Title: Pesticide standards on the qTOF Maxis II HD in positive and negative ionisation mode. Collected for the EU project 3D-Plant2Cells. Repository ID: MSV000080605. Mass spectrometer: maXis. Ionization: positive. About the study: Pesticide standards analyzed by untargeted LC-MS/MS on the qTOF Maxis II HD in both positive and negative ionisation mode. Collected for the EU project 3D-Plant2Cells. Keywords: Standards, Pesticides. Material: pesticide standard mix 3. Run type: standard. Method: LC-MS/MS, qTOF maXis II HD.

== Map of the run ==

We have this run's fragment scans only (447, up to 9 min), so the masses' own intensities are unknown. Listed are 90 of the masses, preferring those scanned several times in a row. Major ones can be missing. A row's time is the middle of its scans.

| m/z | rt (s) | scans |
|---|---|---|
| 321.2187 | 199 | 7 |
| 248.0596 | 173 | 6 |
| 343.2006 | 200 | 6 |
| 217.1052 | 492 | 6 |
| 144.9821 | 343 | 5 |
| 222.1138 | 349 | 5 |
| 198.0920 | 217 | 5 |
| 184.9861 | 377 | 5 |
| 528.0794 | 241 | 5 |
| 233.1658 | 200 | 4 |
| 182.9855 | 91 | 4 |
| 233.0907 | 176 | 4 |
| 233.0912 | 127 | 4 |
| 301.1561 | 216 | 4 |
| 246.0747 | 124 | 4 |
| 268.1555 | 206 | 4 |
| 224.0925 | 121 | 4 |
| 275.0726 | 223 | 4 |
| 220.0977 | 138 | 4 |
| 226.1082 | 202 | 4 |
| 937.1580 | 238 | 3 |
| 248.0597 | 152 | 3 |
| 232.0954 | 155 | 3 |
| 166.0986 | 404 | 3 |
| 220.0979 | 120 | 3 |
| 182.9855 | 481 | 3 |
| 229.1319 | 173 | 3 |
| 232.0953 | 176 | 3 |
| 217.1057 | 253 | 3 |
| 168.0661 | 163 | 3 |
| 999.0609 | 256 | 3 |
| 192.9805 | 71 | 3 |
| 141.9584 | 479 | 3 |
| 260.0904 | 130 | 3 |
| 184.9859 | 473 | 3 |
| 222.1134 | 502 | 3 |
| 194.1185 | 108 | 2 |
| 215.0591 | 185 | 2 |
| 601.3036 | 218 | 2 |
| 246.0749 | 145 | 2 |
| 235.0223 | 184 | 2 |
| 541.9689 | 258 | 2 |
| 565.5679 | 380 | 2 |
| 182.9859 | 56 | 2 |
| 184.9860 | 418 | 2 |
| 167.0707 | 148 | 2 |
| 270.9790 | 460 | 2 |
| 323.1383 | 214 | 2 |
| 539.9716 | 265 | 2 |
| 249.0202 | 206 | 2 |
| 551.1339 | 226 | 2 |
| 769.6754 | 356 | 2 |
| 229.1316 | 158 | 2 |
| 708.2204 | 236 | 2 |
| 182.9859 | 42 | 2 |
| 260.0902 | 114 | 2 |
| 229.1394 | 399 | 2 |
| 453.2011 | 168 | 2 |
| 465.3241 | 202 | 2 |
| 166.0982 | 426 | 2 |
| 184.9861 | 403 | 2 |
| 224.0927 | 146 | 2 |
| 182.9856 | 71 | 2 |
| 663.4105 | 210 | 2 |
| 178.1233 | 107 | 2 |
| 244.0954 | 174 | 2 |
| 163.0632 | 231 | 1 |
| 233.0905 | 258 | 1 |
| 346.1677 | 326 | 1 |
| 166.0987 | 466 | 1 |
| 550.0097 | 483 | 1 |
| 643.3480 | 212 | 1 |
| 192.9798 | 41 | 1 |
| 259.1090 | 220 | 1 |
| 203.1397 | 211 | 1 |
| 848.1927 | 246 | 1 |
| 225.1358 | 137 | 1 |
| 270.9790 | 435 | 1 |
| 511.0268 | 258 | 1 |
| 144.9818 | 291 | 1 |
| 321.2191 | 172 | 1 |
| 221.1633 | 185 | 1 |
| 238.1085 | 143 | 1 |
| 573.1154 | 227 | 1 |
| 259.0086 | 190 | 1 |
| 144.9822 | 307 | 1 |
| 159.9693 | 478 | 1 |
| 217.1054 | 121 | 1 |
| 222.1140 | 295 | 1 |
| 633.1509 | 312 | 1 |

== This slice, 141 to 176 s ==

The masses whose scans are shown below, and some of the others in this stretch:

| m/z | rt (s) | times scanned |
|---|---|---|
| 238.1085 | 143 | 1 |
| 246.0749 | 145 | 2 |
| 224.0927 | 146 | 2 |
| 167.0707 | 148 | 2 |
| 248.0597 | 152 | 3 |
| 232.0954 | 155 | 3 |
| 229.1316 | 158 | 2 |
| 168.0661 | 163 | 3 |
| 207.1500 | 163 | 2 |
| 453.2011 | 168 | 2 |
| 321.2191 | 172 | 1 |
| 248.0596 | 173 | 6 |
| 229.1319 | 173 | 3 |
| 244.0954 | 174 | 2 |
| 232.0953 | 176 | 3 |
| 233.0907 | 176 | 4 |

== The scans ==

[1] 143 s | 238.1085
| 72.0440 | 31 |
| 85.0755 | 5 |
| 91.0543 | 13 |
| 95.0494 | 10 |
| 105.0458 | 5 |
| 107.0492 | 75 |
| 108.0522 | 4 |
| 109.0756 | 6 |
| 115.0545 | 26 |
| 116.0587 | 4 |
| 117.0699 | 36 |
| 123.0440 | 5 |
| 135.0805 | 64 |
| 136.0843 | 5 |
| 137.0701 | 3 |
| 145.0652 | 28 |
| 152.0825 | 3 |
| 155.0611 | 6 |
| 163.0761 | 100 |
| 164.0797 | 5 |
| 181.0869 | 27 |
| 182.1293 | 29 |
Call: C12H15NO4, seen as [M+H]+. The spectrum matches 3-Hydroxycarbofuran, c1ccc(OC(=O)NC)c2c1C(O)C(C)(C)O2 (MSI level 2).
Peak assignments:
- 72.0440 C3H6NO+ loss of C9H10O3
- 91.0543 C7H7+ benzyl/tropylium
- 95.0494 C6H7O+ loss of C6H9NO3
- 107.0492 C7H7O+ loss of C5H9NO3
- 115.0545 C9H7+ loss of C3H9NO4
- 117.0699 C9H9+ loss of C3H7NO4
- 123.0440 C7H7O2+ loss of C5H9NO2
- 135.0805 C9H11O+ loss of C3H5NO3
- 145.0652 C10H9O+ loss of C2H7NO3
- 163.0761 C10H11O2+ (*c1cccc2c1OC(C)(C)C2O)
- 181.0869 C10H13O3+ (*Oc1cccc2c1OC(C)(C)C2O)

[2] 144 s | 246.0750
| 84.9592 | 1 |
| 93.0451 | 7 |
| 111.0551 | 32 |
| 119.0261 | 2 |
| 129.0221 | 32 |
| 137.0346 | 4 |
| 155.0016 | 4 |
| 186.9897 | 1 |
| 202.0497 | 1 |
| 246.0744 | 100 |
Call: The ion is C11H13NNaO4+. Another ion of the same compound would help confirm this.

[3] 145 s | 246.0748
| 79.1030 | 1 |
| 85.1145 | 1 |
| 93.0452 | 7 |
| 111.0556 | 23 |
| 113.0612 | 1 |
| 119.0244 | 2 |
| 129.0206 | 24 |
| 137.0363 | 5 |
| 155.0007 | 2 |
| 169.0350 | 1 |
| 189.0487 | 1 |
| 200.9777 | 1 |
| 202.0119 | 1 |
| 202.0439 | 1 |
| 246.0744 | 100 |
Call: The ion is C11H13NNaO4+. Another ion of the same compound would help confirm this.

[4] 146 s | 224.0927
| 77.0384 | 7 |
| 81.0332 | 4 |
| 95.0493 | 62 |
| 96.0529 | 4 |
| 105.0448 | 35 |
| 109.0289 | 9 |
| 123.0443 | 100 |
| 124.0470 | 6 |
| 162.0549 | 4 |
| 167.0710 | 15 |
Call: C11H13NO4, seen as [M+H]+. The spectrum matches Dioxacarb, CNC(=O)Oc1ccccc1C1OCCO1 (MSI level 2).
Peak assignments:
- 77.0384 C6H5+ phenyl
- 81.0332 C5H5O+ loss of C6H9NO3
- 95.0493 C6H7O+ loss of C5H7NO3
- 109.0289 C6H5O2+ loss of C5H9NO2
- 123.0443 C7H7O2+ loss of C4H7NO2
- 162.0549 C9H8NO2+ loss of C2H6O2
- 167.0710 C9H11O3+ (*Oc1ccccc1C1OCCO1)

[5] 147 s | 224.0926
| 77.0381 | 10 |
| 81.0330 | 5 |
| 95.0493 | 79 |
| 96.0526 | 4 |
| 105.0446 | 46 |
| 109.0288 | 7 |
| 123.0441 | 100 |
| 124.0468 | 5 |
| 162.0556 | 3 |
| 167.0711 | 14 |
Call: [M+H]+ of Dioxacarb (C11H13NO4); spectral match. C1COC(c2ccccc2OC(=O)NC)O1.
Peak assignments:
- 77.0381 C6H5+ phenyl
- 81.0330 C5H5O+ loss of C6H9NO3
- 95.0493 C6H7O+ loss of C5H7NO3
- 109.0288 C6H5O2+ loss of C5H9NO2
- 123.0441 C7H7O2+ loss of C4H7NO2
- 162.0556 C9H8NO2+ loss of C2H6O2
- 167.0711 C9H11O3+ (*Oc1ccccc1C1OCCO1)

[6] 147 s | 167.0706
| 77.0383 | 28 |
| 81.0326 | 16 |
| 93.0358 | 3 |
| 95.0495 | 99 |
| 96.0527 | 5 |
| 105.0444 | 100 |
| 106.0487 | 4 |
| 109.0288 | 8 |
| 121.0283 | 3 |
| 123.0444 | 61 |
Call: The ion is C9H11O3+. May be an in-source fragment. Estimated probability 1.00.
Peak assignments:
- 77.0383 C6H5+ loss of C3H6O3
- 95.0495 C6H7O+ loss of C3H4O2
- 109.0288 C6H5O2+ loss of C3H6O
- 123.0444 C7H7O2+ loss of C2H4O

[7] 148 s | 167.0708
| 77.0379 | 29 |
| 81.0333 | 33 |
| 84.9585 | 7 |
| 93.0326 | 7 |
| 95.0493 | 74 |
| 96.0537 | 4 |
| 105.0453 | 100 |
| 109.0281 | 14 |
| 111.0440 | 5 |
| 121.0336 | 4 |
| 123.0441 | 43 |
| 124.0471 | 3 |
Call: The ion is C9H11O3+. May be an in-source fragment. Estimated probability 1.00.
Peak assignments:
- 77.0379 C6H5+ loss of C3H6O3
- 81.0333 C5H5O+ loss of C4H6O2
- 95.0493 C6H7O+ loss of C3H4O2
- 109.0281 C6H5O2+ loss of C3H6O
- 111.0440 C6H7O2+ loss of C3H4O
- 123.0441 C7H7O2+ loss of C2H4O

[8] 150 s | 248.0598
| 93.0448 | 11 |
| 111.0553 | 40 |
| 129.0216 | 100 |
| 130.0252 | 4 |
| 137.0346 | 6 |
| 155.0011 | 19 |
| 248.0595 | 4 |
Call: Putatively Forchlorfenuron (C12H10ClN3O, [M+H]+): O=C(Nc1ccccc1)Nc1ccnc(Cl)c1.
Peak assignments:
- 93.0448 C5H5N2+ loss of C7H6ClNO
- 111.0553 C5H7N2O+ loss of C7H4ClN
- 129.0216 C5H6ClN2+ (*Nc1ccnc(Cl)c1)
- 155.0011 C6H4ClN2O+ (*C(=O)Nc1ccnc(Cl)c1)
- 248.0595 precursor

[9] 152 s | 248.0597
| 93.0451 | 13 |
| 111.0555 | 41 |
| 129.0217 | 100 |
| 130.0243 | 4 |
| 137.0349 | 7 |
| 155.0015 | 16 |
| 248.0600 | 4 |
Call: C12H10ClN3O, seen as [M+H]+. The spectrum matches Forchlorfenuron, O=C(Nc1ccccc1)Nc1ccnc(Cl)c1 (MSI level 2).
Peak assignments:
- 93.0451 C5H5N2+ loss of C7H6ClNO
- 111.0555 C5H7N2O+ loss of C7H4ClN
- 129.0217 C5H6ClN2+ (*Nc1ccnc(Cl)c1)
- 155.0015 C6H4ClN2O+ (*C(=O)Nc1ccnc(Cl)c1)
- 248.0600 precursor

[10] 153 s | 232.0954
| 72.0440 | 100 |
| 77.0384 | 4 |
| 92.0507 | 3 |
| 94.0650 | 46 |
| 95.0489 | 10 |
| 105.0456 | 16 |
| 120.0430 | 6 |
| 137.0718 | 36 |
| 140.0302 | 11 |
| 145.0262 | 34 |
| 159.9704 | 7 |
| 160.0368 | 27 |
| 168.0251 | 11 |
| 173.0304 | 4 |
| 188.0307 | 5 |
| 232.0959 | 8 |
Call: [M+Na]+ of C11H15NO3; a weak lead is Propoxur, CNC(=O)Oc1ccccc1OC(C)C or something close to it. Estimated probability 0.58.
Possible structures for C11H15NO3 [M+Na]+ (probability):
- Propoxur, CNC(=O)Oc1ccccc1OC(C)C, p=0.43
- not listed, p=0.57
Peak assignments:
- 72.0440 C3H6NO+ loss of C8H9NaO2
- 77.0384 C6H5+ loss of C5H10NNaO3
- 94.0650 C6H8N+ loss of C5H7NaO3
- 95.0489 C6H7O+ loss of C5H8NNaO2
- 120.0430 C5H7NNaO+ loss of C6H8O2
- 145.0262 C7H6NaO2+ loss of C4H9NO
- 160.0368 C7H7NNaO2+ loss of C4H8O
- 232.0959 precursor

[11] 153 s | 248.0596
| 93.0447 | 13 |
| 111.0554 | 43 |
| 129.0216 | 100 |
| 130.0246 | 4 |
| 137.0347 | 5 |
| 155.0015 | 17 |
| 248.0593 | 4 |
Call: Neutral formula C12H10ClN3O ([M+H]+); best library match Forchlorfenuron, SMILES O=C(Nc1ccccc1)Nc1ccnc(Cl)c1.
Peak assignments:
- 93.0447 C5H5N2+ loss of C7H6ClNO
- 111.0554 C5H7N2O+ loss of C7H4ClN
- 129.0216 C5H6ClN2+ (*Nc1ccnc(Cl)c1)
- 155.0015 C6H4ClN2O+ (*C(=O)Nc1ccnc(Cl)c1)
- 248.0593 precursor

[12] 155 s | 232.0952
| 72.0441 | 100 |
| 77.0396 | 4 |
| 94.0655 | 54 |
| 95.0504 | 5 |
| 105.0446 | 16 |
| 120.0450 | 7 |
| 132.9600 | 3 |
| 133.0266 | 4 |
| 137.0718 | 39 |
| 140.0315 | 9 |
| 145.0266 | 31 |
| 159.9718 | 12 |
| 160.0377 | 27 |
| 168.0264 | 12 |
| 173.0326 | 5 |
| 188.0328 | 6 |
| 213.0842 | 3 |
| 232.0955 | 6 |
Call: [M+Na]+ of C11H15NO3; a weak lead is Propoxur, CNC(=O)Oc1ccccc1OC(C)C or something close to it. Estimated probability 0.58.
Possible structures for C11H15NO3 [M+Na]+ (probability):
- Propoxur, CNC(=O)Oc1ccccc1OC(C)C, p=0.43
- not listed, p=0.57
Peak assignments:
- 72.0441 C3H6NO+ loss of C8H9NaO2
- 94.0655 C6H8N+ loss of C5H7NaO3
- 120.0450 C7H6NO+ loss of C4H9NaO2
- 140.0315 C4H7NNaO3+ loss of C7H8
- 145.0266 C7H6NaO2+ loss of C4H9NO
- 160.0377 C7H7NNaO2+ loss of C4H8O
- 188.0328 C8H7NNaO3+ loss of C3H8
- 232.0955 precursor

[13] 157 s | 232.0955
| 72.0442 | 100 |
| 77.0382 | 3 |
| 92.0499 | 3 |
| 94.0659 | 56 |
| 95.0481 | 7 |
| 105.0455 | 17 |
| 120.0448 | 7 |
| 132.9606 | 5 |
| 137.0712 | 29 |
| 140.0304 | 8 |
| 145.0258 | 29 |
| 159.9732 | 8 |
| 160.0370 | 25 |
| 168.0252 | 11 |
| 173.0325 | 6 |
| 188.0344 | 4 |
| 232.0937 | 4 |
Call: [M+Na]+ of C11H15NO3; a weak lead is Propoxur, CNC(=O)Oc1ccccc1OC(C)C or something close to it. Estimated probability 0.58.
Possible structures for C11H15NO3 [M+Na]+ (probability):
- Propoxur, CNC(=O)Oc1ccccc1OC(C)C, p=0.43
- not listed, p=0.57
Peak assignments:
- 72.0442 C3H6NO+ loss of C8H9NaO2
- 94.0659 C6H8N+ loss of C5H7NaO3
- 120.0448 C7H6NO+ loss of C4H9NaO2
- 145.0258 C7H6NaO2+ loss of C4H9NO
- 160.0370 C7H7NNaO2+ loss of C4H8O
- 232.0937 precursor

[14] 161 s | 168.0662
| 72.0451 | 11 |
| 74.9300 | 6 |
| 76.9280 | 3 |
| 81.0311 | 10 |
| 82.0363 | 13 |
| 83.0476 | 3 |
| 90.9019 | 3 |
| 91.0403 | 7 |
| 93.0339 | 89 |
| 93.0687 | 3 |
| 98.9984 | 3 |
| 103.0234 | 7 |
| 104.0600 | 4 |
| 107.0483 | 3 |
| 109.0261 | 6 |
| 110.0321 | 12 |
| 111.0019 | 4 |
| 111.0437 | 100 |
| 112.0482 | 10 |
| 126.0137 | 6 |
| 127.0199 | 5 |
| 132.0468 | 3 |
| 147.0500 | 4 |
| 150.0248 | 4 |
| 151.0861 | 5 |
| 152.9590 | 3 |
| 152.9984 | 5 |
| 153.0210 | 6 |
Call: [M+H]+ of C8H9NO3; best candidate, uncertain: (2-hydroxyphenyl) N-methylcarbamate, CNC(=O)Oc1ccccc1O. Estimated probability 0.56.
Possible structures for C8H9NO3 [M+H]+ (probability):
- (2-hydroxyphenyl) N-methylcarbamate, CNC(=O)Oc1ccccc1O, p=0.56
- not listed, p=0.44
Peak assignments:
- 72.0451 C3H6NO+ loss of C5H4O2
- 93.0339 C6H5O+ loss of C2H5NO2
- 111.0437 C6H7O2+ loss of C2H3NO

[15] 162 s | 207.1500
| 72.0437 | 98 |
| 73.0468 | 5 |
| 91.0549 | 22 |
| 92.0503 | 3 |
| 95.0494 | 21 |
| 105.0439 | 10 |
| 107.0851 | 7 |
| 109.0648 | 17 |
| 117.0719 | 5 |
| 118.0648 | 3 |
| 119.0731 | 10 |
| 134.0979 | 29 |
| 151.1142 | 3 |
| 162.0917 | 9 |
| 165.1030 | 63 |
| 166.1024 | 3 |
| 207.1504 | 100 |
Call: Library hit: Isoproturon; C12H18N2O; [M+H]+; CC(C)c1ccc(NC(=O)N(C)C)cc1.
Peak assignments:
- 72.0437 C3H6NO+ loss of C9H13N
- 91.0549 C7H7+ benzyl/tropylium
- 92.0503 C6H6N+ loss of C6H13NO
- 95.0494 C6H7O+ loss of C6H12N2
- 107.0851 C8H11+ loss of C4H8N2O
- 109.0648 C7H9O+ loss of C5H10N2
- 118.0648 C8H8N+ loss of C4H11NO
- 119.0731 C8H9N+•
- 162.0917 C10H12NO+ loss of C2H7N
- 165.1030 C9H13N2O+ loss of C3H6
- 207.1504 precursor

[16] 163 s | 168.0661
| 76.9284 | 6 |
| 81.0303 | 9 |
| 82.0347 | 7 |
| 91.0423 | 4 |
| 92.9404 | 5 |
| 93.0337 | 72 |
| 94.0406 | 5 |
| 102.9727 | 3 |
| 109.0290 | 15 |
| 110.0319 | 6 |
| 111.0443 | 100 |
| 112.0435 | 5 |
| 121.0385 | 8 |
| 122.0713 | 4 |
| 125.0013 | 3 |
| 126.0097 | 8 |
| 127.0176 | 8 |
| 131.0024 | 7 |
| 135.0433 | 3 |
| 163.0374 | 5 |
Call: The ion is C8H10NO3+. Estimated probability 0.99.
Peak assignments:
- 93.0337 C6H5O+ loss of C2H5NO2
- 109.0290 C6H5O2+ loss of C2H5NO
- 111.0443 C6H7O2+ loss of C2H3NO

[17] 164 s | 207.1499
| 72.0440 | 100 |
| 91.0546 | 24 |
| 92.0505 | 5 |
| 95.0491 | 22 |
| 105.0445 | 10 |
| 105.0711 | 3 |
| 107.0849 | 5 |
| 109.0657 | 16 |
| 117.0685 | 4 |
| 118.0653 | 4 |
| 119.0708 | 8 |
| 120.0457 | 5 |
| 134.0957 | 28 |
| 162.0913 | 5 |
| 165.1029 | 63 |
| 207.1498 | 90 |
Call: Putatively Isoproturon (C12H18N2O, [M+H]+): CC(C)c1ccc(NC(=O)N(C)C)cc1.
Peak assignments:
- 72.0440 C3H6NO+ loss of C9H13N
- 91.0546 C7H7+ benzyl/tropylium
- 92.0505 C6H6N+ loss of C6H13NO
- 95.0491 C6H7O+ loss of C6H12N2
- 105.0445 C6H5N2+ loss of C6H14O
- 105.0711 C8H9+ loss of C4H10N2O
- 107.0849 C8H11+ loss of C4H8N2O
- 109.0657 C7H9O+ loss of C5H10N2
- 118.0653 C8H8N+ loss of C4H11NO
- 120.0457 C7H6NO+ loss of C5H13N
- 162.0913 C10H12NO+ loss of C2H7N
- 165.1029 C9H13N2O+ loss of C3H6
- 207.1498 precursor

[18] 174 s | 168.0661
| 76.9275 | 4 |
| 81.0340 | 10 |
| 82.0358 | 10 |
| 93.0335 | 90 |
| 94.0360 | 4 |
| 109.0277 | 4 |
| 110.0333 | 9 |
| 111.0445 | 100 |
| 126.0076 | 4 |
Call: The ion is C8H10NO3+. Estimated probability 0.99.
Peak assignments:
- 81.0340 C5H5O+ loss of C3H5NO2
- 93.0335 C6H5O+ loss of C2H5NO2
- 109.0277 C6H5O2+ loss of C2H5NO
- 111.0445 C6H7O2+ loss of C2H3NO

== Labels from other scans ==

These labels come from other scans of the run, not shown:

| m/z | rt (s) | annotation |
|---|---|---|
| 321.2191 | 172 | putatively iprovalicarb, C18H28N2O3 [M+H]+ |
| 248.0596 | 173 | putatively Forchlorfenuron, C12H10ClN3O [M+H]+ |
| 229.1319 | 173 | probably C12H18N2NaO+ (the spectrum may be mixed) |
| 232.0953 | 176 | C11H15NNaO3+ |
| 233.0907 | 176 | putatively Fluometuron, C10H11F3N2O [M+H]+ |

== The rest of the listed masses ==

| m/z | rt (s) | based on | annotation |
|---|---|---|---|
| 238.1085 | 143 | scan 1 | putatively 3-Hydroxycarbofuran, C12H15NO4 [M+H]+ |
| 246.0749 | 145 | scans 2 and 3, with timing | probably [M+Na]+ of the molecule that gives 224.0927 (putatively Dioxacarb) |
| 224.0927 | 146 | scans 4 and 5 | putatively Dioxacarb, C11H13NO4 [M+H]+ |
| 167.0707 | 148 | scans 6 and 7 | C9H11O3+ |
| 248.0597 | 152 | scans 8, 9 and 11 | putatively Forchlorfenuron, C12H10ClN3O [M+H]+ |
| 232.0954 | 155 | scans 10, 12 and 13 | tentatively Propoxur or an isomer, C11H15NO3 [M+Na]+ |
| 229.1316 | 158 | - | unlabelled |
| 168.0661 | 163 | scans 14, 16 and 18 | tentatively (2-hydroxyphenyl) N-methylcarbamate, C8H9NO3 [M+H]+ |
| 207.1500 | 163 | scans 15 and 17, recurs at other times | putatively Isoproturon, C12H18N2O [M+H]+ (perhaps background, or a peak's tail) |
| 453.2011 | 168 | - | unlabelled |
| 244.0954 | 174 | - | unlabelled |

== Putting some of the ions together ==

- At 146 s, 2 masses probably come from one molecule, putatively Dioxacarb (C11H13NO4): 224.0927 [M+H]+ and 246.0749 [M+Na]+.